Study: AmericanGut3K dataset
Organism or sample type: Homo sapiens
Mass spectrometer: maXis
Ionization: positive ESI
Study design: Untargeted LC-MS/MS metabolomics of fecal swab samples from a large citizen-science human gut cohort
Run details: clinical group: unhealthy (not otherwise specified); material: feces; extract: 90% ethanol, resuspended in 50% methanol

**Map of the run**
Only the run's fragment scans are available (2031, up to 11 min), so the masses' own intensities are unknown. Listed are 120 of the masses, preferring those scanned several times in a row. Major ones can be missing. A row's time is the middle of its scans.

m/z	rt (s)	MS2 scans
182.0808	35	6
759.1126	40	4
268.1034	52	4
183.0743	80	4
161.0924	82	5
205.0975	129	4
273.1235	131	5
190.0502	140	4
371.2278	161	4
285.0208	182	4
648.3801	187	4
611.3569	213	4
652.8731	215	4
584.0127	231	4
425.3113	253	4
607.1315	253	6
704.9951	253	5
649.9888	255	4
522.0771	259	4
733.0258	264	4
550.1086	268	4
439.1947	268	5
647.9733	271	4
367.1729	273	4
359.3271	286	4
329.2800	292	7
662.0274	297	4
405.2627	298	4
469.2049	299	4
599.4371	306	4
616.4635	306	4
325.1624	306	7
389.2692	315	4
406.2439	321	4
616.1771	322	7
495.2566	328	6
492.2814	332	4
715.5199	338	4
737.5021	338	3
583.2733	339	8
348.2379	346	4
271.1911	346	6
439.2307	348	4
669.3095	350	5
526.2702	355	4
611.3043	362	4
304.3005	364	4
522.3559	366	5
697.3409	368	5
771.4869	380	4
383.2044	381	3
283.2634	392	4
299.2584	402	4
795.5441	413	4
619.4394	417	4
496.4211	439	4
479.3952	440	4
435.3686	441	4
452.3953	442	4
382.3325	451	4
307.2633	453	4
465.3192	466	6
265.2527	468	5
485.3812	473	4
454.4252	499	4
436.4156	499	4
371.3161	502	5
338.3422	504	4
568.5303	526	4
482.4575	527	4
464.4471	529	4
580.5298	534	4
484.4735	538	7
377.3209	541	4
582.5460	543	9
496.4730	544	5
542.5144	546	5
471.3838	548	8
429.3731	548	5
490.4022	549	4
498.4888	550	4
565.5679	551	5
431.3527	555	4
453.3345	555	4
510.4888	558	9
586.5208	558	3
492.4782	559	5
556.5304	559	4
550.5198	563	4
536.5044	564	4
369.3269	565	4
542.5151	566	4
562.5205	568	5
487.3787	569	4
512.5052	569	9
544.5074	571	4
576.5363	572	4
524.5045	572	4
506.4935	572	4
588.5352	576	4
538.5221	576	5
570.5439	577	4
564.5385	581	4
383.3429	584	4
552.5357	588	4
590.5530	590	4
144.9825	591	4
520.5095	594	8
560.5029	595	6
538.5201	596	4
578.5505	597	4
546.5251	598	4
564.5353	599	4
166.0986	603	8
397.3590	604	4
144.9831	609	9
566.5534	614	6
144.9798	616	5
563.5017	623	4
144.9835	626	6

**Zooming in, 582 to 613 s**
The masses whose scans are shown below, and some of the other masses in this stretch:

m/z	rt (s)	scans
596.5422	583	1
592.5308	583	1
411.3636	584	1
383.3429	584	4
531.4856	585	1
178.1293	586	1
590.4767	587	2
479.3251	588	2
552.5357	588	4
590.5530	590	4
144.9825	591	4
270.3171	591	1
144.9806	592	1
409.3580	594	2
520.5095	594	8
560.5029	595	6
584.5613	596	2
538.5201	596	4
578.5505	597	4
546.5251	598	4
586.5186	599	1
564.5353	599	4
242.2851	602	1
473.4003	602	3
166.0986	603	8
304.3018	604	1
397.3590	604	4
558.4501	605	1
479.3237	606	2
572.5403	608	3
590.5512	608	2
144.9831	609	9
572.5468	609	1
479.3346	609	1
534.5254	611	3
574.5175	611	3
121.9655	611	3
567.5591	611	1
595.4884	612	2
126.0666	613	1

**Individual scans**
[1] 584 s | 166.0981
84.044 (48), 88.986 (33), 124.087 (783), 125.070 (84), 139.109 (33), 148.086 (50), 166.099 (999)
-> Likely formula C8H11N3O ([M+H]+, ion C8H12N3O+). Class: Organonitrogen compounds.
Assigned peaks:
- m/z 166.099 C8H12N3O+ precursor
- m/z 125.070 C6H9N2O+
- m/z 124.087 C6H10N3+
- m/z 84.044 C4H6NO+
Candidates for C8H11N3O [M+H]+, with the chance of each:
- 5% N-(4,6-dimethylpyrimidin-2-yl)acetamide, CC(=O)Nc1nc(C)cc(C)n1
- 5% N-(2,5-dimethylpyrimidin-4-yl)acetamide, CC(=O)Nc1nc(C)ncc1C (in silico)
- 90% none of these

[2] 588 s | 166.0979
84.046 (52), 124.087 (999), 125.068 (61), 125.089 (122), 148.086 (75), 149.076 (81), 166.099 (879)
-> Likely formula C8H11N3O ([M+H]+, ion C8H12N3O+). This scan alone may not settle the call.
Assigned peaks:
- m/z 166.099 C8H12N3O+ precursor
- m/z 148.086 C8H10N3+
- m/z 124.087 C6H10N3+
Candidates for C8H11N3O [M+H]+, with the chance of each:
- 8% N-(2,5-dimethylpyrimidin-4-yl)acetamide, CC(=O)Nc1nc(C)ncc1C (in silico)
- 4% CC(=O)Nc1cnc(C)nc1C (in silico)
- 3% CC(=O)Nc1nc(C)cnc1C (in silico)
- 85% none of these

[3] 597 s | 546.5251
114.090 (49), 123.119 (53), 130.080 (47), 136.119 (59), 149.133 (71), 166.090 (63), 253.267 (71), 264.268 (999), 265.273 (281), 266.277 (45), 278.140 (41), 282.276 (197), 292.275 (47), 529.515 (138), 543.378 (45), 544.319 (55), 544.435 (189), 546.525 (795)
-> Ion formula C36H68NO2+; adduct and structure open. Class: Sphingolipids. This scan alone may not settle the call.
Assigned peaks:
- m/z 546.525 C36H68NO2+ precursor
- m/z 264.268 C18H34N+
- m/z 149.133 C11H17+

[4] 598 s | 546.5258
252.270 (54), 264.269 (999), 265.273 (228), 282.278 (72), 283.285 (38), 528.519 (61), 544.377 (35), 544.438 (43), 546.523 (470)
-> Ion formula C36H68NO2+; adduct and structure open. This scan alone may not settle the call.
Assigned peaks:
- m/z 546.523 C36H68NO2+ precursor
- m/z 264.269 C18H34N+

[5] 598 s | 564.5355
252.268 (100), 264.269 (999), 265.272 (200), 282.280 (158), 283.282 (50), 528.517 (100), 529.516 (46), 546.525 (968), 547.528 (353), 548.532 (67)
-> Fragments are those of a ceramide. Mass fits Cer 18:1;O2/18:1, C36H69NO3, as [M+H]+. Double-bond positions are not determined.
Assigned peaks:
- m/z 546.525 C36H68NO2+
- m/z 528.517 C36H66NO+
- m/z 282.280 C18H36NO+
- m/z 264.269 C18H34N+
- m/z 252.268 C17H34N+

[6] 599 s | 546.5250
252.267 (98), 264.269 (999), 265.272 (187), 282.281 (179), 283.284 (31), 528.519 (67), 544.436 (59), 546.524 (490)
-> Comes out with scan 5, and the two masses fit one molecule, C36H69NO3, as [M+H]+ there and [M+H-H2O]+ here. So this ion is probably C36H68NO2+.
Assigned peaks:
- m/z 546.524 C36H68NO2+ precursor
- m/z 282.281 C18H36NO+
- m/z 264.269 C18H34N+

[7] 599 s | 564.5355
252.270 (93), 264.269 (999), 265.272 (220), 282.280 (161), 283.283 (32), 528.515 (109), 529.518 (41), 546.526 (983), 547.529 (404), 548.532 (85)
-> Level 3: Cer 18:1;O2/18:1 | C36H69NO3 | [M+H]+. Double-bond positions are not determined.
Assigned peaks:
- m/z 546.526 C36H68NO2+
- m/z 528.515 C36H66NO+
- m/z 282.280 C18H36NO+
- m/z 264.269 C18H34N+
- m/z 252.270 C17H34N+

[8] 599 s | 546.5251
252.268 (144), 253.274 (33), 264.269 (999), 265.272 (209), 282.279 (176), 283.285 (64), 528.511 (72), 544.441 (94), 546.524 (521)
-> Appears at about the same time as scan 5, and together they fit one molecule, C36H69NO3, as [M+H]+ there and [M+H-H2O]+ here. That would make the ion C36H68NO2+.
Assigned peaks:
- m/z 546.524 C36H68NO2+ precursor
- m/z 282.279 C18H36NO+
- m/z 264.269 C18H34N+

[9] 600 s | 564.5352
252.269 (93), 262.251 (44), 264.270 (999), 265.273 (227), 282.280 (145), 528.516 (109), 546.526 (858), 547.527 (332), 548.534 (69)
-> The fragments point to ceramide: Cer 18:1;O2/18:1, C36H69NO3, [M+H]+. Double-bond positions are not determined.
Assigned peaks:
- m/z 546.526 C36H68NO2+
- m/z 528.516 C36H66NO+
- m/z 282.280 C18H36NO+
- m/z 264.270 C18H34N+
- m/z 252.269 C17H34N+

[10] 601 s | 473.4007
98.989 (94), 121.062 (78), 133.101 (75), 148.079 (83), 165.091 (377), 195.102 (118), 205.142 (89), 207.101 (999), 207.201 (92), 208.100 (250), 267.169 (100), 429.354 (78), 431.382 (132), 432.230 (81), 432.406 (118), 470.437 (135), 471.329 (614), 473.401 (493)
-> Ion formula C31H53O3+; adduct and structure open. This scan alone may not settle the call.

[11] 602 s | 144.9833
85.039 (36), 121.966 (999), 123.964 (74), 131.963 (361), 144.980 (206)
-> Reads as inorganic or metal-containing ion.

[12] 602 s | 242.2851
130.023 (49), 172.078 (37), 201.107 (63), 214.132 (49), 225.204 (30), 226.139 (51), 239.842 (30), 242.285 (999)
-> Tentative composition C16H36N+. This scan alone may not settle the call.

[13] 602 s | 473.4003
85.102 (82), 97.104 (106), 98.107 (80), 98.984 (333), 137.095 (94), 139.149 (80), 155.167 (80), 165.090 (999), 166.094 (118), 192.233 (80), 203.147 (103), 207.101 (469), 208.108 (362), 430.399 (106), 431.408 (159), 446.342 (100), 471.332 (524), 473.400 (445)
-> Likely alpha-TOCHOPHERYL ACETATE, CC(=O)Oc1c(C)c(C)c2c(c1C)CCC(C)(CCCC(C)CCCC(C)CCCC(C)C)O2 or a close isomer (C31H52O3, [M+H]+).

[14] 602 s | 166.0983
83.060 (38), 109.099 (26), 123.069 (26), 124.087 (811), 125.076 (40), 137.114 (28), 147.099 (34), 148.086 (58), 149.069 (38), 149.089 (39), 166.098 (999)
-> Tentative composition C8H12N3O+. This scan alone may not settle the call.
Assigned peaks:
- m/z 166.098 C8H12N3O+ precursor
- m/z 124.087 C6H10N3+
- m/z 83.060 C4H7N2+

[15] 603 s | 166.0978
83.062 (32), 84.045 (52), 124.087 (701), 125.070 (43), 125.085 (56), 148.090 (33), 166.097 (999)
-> Likely formula C8H11N3O ([M+H]+, ion C8H12N3O+). This scan alone may not settle the call.
Assigned peaks:
- m/z 166.097 C8H12N3O+ precursor
- m/z 125.070 C6H9N2O+
- m/z 124.087 C6H10N3+
- m/z 84.045 C4H6NO+

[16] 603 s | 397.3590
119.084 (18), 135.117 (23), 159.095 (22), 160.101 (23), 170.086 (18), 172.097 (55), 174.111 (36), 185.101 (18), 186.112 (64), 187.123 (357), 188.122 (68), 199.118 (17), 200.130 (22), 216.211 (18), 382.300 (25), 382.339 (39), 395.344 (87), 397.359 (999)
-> Tentative composition C27H45N2+. This scan alone may not settle the call.
Assigned peaks:
- m/z 397.359 C27H45N2+ precursor
- m/z 187.123 C12H15N2+
- m/z 135.117 C10H15+

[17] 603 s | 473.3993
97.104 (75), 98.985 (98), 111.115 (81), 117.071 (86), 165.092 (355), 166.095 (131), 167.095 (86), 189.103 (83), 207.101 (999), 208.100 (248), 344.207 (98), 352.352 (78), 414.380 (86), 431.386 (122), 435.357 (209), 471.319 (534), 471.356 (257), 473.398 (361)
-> [M+H]+ of C31H52O3; a weak lead is alpha-TOCHOPHERYL ACETATE, CC(=O)Oc1c(C)c(C)c2c(c1C)CCC(C)(CCCC(C)CCCC(C)CCCC(C)C)O2 or something close to it.

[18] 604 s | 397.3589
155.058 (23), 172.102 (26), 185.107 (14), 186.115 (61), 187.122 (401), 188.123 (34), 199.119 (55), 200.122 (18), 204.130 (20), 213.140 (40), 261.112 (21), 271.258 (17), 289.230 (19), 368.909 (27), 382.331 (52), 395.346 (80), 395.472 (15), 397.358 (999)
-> Tentative composition C27H45N2+. This scan alone may not settle the call.
Assigned peaks:
- m/z 397.358 C27H45N2+ precursor
- m/z 187.122 C12H15N2+
- m/z 186.115 C12H14N2+•

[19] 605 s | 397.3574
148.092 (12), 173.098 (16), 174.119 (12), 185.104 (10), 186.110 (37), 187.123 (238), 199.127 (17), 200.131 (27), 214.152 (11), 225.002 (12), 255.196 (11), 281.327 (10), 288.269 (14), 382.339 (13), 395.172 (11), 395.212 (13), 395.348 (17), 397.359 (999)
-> Tentative composition C27H45N2+. This scan alone may not settle the call.
Assigned peaks:
- m/z 397.359 C27H45N2+ precursor
- m/z 288.269 C20H34N+
- m/z 200.131 C13H16N2+•
- m/z 187.123 C12H15N2+

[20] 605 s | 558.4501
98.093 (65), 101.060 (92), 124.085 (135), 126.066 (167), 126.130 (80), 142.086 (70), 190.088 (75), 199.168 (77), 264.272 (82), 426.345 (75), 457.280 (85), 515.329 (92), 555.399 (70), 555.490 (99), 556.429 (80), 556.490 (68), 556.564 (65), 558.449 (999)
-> Low-mass fragments fit 126.066 C5H8N3O+, 101.060 C5H9O2+. No formula scored well. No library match.

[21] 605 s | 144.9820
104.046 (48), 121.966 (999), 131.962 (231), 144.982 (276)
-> Tentative composition C2H7ClO3P+. This scan alone may not settle the call. Much of the strong signal is not assigned to this ion.

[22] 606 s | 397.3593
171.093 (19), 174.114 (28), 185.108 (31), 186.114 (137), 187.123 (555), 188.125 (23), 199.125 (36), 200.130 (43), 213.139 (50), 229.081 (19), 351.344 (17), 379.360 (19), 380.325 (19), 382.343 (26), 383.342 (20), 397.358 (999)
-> Tentative composition C27H45N2+. This scan alone may not settle the call.
Assigned peaks:
- m/z 397.358 C27H45N2+ precursor
- m/z 213.139 C14H17N2+
- m/z 187.123 C12H15N2+
- m/z 185.108 C12H13N2+

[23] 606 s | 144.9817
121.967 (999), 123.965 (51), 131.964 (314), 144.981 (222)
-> Reads as inorganic or metal-containing ion.

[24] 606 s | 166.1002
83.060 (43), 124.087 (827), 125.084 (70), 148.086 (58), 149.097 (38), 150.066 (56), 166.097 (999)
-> No formula scored well. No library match.

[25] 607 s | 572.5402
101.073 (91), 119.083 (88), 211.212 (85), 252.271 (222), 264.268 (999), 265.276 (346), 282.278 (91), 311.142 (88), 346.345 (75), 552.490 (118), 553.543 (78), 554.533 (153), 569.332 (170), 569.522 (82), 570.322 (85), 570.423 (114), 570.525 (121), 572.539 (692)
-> Ion formula C38H70NO2+; adduct and structure open.

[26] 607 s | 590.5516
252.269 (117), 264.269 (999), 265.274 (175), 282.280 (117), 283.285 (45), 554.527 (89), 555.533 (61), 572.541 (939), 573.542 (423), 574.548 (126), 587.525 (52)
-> ceramide; Cer 18:1;O2/20:2; C38H71NO3; [M+H]+. Double-bond positions are not determined.
Assigned peaks:
- m/z 572.541 C38H70NO2+
- m/z 282.280 C18H36NO+
- m/z 264.269 C18H34N+
- m/z 252.269 C17H34N+

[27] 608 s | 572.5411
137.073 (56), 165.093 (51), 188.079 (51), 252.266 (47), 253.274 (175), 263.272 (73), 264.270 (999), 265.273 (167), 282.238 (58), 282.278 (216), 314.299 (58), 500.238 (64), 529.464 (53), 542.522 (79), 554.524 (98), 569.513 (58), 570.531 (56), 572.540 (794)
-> Elutes with scan 26, and together they fit one molecule, C38H71NO3, as [M+H]+ there and [M+H-H2O]+ here. That would make the ion C38H70NO2+.
Assigned peaks:
- m/z 572.540 C38H70NO2+ precursor
- m/z 264.270 C18H34N+

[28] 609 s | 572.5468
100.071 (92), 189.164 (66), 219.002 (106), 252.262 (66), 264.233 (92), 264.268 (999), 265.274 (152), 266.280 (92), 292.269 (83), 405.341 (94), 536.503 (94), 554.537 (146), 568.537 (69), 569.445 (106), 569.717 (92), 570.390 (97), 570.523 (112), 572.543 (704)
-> Precursor loses H2O to 554.537. No formula scored well. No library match.

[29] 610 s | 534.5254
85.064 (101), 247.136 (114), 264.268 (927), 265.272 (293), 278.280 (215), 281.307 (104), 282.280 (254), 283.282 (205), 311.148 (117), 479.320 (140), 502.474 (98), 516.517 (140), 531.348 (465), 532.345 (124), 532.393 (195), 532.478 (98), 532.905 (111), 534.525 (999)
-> Level 3: Cer 18:1;O2/17:0 | C35H69NO3 | [M+H-H2O]+.
Assigned peaks:
- m/z 534.525 C35H68NO2+ precursor
- m/z 502.474 C34H62O2+•
- m/z 282.280 C18H36NO+
- m/z 264.268 C18H34N+
- m/z 85.064 C5H9O+

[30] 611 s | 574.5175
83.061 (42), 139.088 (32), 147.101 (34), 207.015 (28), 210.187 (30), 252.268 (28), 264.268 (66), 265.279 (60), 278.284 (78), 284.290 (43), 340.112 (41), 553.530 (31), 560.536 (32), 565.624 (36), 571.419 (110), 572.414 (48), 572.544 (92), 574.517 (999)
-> Ion formula C35H69NNaO3+; adduct and structure open. Another ion of the same compound would help confirm this.

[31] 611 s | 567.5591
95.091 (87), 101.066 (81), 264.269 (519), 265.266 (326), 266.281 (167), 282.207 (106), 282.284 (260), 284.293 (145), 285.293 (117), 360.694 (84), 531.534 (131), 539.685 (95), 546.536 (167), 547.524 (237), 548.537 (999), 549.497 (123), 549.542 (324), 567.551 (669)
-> No formula scored well. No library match.

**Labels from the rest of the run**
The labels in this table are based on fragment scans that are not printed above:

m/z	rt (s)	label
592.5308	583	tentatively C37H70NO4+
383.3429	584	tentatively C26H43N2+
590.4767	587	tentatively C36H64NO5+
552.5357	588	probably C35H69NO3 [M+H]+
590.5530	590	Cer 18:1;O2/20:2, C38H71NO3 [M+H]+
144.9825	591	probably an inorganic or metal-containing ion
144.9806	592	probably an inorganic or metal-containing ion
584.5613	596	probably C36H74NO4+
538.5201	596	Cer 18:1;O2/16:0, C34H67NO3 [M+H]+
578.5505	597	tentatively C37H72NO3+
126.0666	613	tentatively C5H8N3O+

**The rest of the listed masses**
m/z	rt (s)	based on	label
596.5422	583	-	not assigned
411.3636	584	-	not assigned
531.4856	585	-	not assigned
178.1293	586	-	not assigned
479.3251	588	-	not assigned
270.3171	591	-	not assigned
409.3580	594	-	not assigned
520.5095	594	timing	probably [M+H-H2O]+ of the molecule that gives 538.5201 (Cer 18:1;O2/16:0)
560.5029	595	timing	probably [M+Na]+ of the molecule that gives 538.5201 (Cer 18:1;O2/16:0)
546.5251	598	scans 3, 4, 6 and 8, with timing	probably [M+H-H2O]+ of the molecule that gives 564.5353 (Cer 18:1;O2/18:1)
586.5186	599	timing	probably [M+Na]+ of the molecule that gives 564.5353 (Cer 18:1;O2/18:1)
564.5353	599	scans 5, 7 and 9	Cer 18:1;O2/18:1, C36H69NO3 [M+H]+
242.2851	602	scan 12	tentatively C16H36N+
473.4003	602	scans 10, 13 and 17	likely alpha-TOCHOPHERYL ACETATE or an isomer, C31H52O3 [M+H]+
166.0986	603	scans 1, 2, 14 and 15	probably C8H11N3O [M+H]+
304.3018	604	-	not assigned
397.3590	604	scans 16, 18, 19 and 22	tentatively C27H45N2+
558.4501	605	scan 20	not assigned
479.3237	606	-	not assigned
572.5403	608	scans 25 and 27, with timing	probably [M+H-H2O]+ of the molecule that gives 590.5512 (Cer 18:1;O2/20:2)
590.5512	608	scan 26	Cer 18:1;O2/20:2, C38H71NO3 [M+H]+
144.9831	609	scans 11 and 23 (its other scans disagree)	probably an inorganic or metal-containing ion
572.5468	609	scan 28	not assigned
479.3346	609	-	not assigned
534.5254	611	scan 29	Cer 18:1;O2/17:0, C35H69NO3 [M+H-H2O]+
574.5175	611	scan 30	probably C35H69NNaO3+
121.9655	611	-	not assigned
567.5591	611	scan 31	not assigned
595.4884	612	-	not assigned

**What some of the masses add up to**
- At 596 s, 3 masses probably come from one molecule, Cer 18:1;O2/16:0 (C34H67NO3): 538.5201 [M+H]+, 560.5029 [M+Na]+ and 520.5095 [M+H-H2O]+.
- At 599 s, 3 masses probably come from one molecule, Cer 18:1;O2/18:1 (C36H69NO3): 564.5353 [M+H]+, 586.5186 [M+Na]+ and 546.5251 [M+H-H2O]+.
- At 608 s, 2 masses probably come from one molecule, Cer 18:1;O2/20:2 (C38H71NO3): 590.5512 [M+H]+ and 572.5403 [M+H-H2O]+.